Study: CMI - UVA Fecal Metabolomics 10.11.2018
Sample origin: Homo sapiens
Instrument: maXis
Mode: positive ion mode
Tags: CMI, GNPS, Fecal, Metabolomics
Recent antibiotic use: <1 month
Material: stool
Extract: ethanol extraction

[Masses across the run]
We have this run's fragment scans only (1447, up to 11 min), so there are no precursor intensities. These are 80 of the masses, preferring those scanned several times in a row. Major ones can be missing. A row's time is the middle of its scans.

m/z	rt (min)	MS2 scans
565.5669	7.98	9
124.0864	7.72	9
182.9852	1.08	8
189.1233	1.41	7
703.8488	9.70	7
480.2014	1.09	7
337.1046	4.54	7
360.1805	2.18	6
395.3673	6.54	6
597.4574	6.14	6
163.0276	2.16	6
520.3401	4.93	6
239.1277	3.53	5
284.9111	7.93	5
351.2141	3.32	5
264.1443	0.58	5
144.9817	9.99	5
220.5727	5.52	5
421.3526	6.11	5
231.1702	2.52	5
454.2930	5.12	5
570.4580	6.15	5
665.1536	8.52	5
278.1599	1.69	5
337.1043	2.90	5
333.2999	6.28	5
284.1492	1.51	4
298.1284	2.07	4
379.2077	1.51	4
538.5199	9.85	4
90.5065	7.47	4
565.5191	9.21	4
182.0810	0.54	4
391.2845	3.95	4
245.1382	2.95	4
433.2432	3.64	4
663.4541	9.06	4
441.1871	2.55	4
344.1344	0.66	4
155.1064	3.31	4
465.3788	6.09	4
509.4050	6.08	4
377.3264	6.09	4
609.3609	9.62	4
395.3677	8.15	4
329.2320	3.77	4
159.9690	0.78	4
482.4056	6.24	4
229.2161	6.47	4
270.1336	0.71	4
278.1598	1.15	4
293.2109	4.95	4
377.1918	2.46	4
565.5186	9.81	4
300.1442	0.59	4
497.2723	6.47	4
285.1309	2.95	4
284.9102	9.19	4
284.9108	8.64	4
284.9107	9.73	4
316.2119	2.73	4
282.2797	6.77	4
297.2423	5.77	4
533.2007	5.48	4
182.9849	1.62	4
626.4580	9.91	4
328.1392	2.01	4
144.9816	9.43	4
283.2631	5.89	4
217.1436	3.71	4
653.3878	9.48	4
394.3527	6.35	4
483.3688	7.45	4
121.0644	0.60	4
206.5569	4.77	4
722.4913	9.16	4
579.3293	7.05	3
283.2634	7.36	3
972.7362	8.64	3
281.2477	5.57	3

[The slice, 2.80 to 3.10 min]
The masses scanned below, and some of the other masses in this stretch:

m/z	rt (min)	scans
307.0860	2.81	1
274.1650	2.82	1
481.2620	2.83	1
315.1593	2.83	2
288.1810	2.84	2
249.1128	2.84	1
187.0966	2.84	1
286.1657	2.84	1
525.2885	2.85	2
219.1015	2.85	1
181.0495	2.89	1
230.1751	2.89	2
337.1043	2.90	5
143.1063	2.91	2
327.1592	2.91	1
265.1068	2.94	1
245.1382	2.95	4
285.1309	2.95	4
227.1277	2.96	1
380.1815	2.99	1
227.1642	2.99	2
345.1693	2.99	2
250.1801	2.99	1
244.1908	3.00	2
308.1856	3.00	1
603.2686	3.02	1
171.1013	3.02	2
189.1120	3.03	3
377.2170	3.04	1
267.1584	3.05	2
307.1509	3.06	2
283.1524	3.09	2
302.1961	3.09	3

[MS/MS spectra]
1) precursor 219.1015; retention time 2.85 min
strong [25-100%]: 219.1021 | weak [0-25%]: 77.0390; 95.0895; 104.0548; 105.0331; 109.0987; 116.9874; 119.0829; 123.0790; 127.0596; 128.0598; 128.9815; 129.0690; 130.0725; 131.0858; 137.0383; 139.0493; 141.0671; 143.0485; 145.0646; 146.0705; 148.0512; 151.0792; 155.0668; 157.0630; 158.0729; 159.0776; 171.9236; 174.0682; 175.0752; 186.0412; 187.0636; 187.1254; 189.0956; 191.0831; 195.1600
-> The ion is C13H15O3+.

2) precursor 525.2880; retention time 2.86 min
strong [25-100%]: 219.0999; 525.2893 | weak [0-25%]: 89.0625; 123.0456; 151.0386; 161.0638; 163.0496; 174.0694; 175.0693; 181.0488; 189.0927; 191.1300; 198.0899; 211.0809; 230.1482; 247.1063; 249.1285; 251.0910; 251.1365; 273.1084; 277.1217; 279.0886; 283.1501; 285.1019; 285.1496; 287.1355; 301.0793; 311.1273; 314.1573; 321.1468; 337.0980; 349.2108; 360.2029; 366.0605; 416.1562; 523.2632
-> Likely undecaethylene glycol, OCCOCCOCCOCCOCCOCCOCCOCCOCCOCCOCCO (C22H46O12, [M+Na]+). Another ion of the same compound would help confirm this.
Peak formulas, by exact mass: 151.0386 C8H7O3+; 181.0488 C9H9O4+; 211.0809 C7H15O7+; 219.0999 C13H15O3+; 251.0910 C13H15O5+; 525.2893 C22H46NaO12+ (precursor)

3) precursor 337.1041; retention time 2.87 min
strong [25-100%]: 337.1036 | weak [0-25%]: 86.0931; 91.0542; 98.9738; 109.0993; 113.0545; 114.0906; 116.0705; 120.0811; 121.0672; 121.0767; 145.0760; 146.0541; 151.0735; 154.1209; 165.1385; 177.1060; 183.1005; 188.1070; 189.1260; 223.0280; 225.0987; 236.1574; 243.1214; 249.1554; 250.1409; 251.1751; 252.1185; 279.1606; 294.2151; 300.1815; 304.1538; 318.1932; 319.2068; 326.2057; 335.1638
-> Small ions: 165.1385 C10H17N2+, 145.0760 C9H9N2+, 116.0705 C5H10NO2+, 114.0906 C6H12NO+, 91.0542 C7H7+. Possible markers: 91.0542 (benzyl or tropylium). No formula scored well. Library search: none.

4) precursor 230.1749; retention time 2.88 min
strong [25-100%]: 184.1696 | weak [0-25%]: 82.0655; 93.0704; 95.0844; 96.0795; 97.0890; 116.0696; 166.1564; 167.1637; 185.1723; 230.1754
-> Likely formula C12H23NO3 ([M+H]+, ion C12H24NO3+). Class: Carboxylic acids and derivatives. This scan alone may not settle the call.
Peak formulas, by exact mass: 82.0655 C5H8N+; 184.1696 C11H22NO+ loss of CH2O2; 230.1754 C12H24NO3+ (precursor)

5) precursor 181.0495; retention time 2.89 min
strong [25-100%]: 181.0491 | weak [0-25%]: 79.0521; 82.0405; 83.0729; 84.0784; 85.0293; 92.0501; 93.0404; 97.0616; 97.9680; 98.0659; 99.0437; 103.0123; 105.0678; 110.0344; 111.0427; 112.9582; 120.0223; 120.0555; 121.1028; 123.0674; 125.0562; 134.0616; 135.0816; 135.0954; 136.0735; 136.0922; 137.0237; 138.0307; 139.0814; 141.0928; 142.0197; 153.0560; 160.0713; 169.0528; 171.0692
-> Best ion formula, uncertain: C9H9O4+.

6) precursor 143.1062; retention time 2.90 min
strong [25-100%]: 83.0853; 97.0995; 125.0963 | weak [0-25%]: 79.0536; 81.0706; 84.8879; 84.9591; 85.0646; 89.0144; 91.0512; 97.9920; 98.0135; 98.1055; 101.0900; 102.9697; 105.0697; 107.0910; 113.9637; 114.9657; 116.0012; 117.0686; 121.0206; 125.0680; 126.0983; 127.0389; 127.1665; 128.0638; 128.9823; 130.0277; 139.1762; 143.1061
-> The ion is C8H15O2+. This scan alone may not settle the call.
Ranked candidates for C8H14O2 [M+H]+: gamma-Octanolactone, CCCCC1CCC(=O)O1 0.32; CCCC1CCCC(=O)O1 0.14; something else 0.54
Peak formulas, by exact mass: 79.0536 C6H7+; 83.0853 C6H11+ loss of C2H4O2; 85.0646 C5H9O+ loss of C3H6O; 125.0963 C8H13O+ loss of H2O; 143.1061 C8H15O2+ (precursor)

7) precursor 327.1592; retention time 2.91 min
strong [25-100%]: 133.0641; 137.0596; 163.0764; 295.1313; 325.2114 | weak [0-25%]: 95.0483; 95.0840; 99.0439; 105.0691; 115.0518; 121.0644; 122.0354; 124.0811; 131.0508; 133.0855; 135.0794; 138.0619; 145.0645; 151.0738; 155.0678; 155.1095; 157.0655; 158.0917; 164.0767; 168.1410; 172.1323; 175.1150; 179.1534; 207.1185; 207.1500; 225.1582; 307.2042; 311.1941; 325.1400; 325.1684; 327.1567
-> The ion is C20H23O4+.

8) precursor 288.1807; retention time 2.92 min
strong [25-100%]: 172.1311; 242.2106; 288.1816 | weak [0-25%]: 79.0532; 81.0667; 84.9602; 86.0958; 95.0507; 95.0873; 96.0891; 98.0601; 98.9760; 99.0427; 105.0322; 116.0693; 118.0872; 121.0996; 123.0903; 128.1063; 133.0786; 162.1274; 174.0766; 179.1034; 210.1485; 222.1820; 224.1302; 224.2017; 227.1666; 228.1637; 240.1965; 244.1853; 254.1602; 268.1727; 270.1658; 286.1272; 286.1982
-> Precursor loses HF to 268.1727. Small ions: 174.0766 C8H8N5+, 128.1063 C7H14NO+, 98.0601 C5H8NO+, 86.0958 C5H12N+. Possible markers: 86.0958 (leucine or isoleucine immonium). No formula scored well. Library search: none.

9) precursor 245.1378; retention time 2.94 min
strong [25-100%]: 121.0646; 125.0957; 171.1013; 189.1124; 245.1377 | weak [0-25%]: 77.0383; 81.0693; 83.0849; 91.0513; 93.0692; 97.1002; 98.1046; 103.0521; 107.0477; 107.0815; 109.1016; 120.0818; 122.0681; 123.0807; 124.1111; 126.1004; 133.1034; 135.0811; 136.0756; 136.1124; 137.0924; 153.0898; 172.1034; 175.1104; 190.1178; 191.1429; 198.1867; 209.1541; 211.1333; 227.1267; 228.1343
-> Precursor loses H2O to 227.1267, C6H10O5 to 83.0849. Small ions: 171.1013 C9H15O3+, 136.0756 C8H10NO+, 125.0957 C8H13O+, 107.0815 C3H11N2O2+, 93.0692 C7H9+, 83.0849 C6H11+, 81.0693 C6H9+. Possible markers: 136.0756 (tyrosine immonium). No formula scored well. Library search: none.

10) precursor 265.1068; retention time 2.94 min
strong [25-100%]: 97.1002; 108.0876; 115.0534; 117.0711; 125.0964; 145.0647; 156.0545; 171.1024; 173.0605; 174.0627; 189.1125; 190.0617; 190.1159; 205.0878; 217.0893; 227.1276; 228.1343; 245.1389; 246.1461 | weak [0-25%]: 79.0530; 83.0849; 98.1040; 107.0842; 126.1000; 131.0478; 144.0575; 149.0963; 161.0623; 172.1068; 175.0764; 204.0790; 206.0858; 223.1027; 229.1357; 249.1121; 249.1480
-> The ion is C14H17O5+. This scan alone may not settle the call.

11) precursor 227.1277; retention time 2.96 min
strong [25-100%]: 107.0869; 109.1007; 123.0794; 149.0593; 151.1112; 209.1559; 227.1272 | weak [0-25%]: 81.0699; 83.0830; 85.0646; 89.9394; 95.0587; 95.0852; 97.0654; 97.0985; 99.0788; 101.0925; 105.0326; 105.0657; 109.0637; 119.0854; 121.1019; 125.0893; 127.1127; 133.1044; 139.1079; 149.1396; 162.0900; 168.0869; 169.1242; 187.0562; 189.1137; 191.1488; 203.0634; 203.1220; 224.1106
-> The ion is C12H19O4+.

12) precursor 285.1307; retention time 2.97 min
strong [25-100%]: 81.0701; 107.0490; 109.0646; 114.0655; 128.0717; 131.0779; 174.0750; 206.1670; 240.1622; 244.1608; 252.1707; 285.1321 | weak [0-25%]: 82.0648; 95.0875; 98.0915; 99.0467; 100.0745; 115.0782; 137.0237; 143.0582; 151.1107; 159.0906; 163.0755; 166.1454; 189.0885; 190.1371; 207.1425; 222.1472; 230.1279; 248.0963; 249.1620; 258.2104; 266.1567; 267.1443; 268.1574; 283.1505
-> Small ions: 114.0655 C4H8N3O+, 109.0646 C7H9O+, 107.0490 C7H7O+, 82.0648 C5H8N+, 81.0701 C6H9+. No formula scored well. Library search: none.

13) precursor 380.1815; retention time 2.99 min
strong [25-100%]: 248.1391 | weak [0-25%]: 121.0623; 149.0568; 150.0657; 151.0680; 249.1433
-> Likely CCCCCC(=O)Cc1cnc2ccn(C3OC(CO)C(O)C3O)c(=O)n12 (C18H25N3O6, [M+H]+). Class: Pyrimidine nucleosides.
Ranked candidates for C18H25N3O6 [M+H]+: CCCCCC(=O)Cc1cnc2ccn(C3OC(CO)C(O)C3O)c(=O)n12 0.76; something else 0.24
Peak formulas, by exact mass: 150.0657 C7H8N3O+; 248.1391 C13H18N3O2+ (*n1ccc2ncc(CC(=O)CCCCC)n2c1=O)

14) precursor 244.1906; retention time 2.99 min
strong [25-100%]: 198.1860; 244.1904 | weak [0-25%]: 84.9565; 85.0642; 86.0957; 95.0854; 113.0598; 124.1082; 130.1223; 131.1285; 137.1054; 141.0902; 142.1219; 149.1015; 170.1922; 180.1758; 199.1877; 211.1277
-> The ion is C13H26NO3+. This scan alone may not settle the call.

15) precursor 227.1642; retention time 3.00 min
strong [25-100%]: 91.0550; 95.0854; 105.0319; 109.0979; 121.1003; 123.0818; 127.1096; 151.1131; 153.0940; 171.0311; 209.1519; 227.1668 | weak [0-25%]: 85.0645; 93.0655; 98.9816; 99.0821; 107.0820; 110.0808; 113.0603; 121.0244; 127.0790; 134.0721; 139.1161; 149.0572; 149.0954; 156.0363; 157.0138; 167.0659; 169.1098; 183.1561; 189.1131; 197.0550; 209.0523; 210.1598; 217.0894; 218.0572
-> Precursor loses H2O to 209.1519. Small ions: 121.1003 C9H13+, 95.0854 C7H11+, 85.0645 C5H9O+. No formula scored well. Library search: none.

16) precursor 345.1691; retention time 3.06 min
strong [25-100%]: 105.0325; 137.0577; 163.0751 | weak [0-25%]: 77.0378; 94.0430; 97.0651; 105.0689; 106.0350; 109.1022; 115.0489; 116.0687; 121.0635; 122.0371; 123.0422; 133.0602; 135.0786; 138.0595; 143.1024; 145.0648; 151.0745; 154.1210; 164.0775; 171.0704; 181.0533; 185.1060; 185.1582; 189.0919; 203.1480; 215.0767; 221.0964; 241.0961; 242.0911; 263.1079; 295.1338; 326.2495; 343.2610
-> Best ion formula, uncertain: C20H25O5+.
Ranked candidates: Secoisolariciresinol, COc1cc(CC(CO)C(CO)Cc2ccc(O)c(OC)c2)ccc1O as [M+H-H2O]+ 0.26; 3,4-Divanillyltetrahydrofuran, COc1cc(CC2COCC2Cc2ccc(O)c(OC)c2)ccc1O as [M+H]+ 0.08; something else 0.66
Peak formulas, by exact mass: 77.0378 C6H5+; 97.0651 C6H9O+; 105.0325 C7H5O+; 105.0689 C8H9+; 121.0635 C8H9O+; 145.0648 C10H9O+; 151.0745 C9H11O2+; 163.0751 C10H11O2+

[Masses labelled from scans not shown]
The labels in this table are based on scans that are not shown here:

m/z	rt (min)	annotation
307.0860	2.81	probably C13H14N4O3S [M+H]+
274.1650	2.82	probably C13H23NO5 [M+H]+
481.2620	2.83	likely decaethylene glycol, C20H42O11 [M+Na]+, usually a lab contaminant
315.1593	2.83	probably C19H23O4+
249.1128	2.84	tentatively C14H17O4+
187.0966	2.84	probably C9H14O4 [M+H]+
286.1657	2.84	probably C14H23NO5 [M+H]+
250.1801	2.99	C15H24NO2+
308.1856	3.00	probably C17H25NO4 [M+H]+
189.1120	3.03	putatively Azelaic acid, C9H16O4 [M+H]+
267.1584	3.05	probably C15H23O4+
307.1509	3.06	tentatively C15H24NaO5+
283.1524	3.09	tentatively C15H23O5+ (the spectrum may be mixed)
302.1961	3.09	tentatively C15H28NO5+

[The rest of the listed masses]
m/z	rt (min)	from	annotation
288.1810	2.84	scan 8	unknown
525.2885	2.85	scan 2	likely undecaethylene glycol, C22H46O12 [M+Na]+, usually a lab contaminant
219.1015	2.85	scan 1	probably C13H15O3+
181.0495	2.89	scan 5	tentatively C9H9O4+
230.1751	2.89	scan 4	probably C12H23NO3 [M+H]+
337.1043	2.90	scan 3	unknown
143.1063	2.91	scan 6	probably C8H15O2+
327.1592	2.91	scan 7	probably C20H23O4+
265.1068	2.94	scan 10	probably C14H17O5+
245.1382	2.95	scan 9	unknown
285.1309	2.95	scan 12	unknown
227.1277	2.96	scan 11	probably C12H19O4+
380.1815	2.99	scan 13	likely CCCCCC(=O)Cc1cnc2ccn(C3OC(CO)C(O)C3O)c(=O)n12, C18H25N3O6 [M+H]+
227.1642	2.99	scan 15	unknown
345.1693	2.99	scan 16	tentatively C20H25O5+
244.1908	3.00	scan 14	probably C13H26NO3+
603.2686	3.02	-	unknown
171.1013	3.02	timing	probably [M+H-H2O]+ of the molecule that gives 189.1120 (putatively Azelaic acid)
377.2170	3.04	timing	probably [2M+H]+ of the molecule that gives 189.1120 (putatively Azelaic acid)

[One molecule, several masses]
- At 3.03 min, 3 masses probably come from one molecule, putatively Azelaic acid (C9H16O4): 189.1120 [M+H]+, 171.1013 [M+H-H2O]+ and 377.2170 [2M+H]+.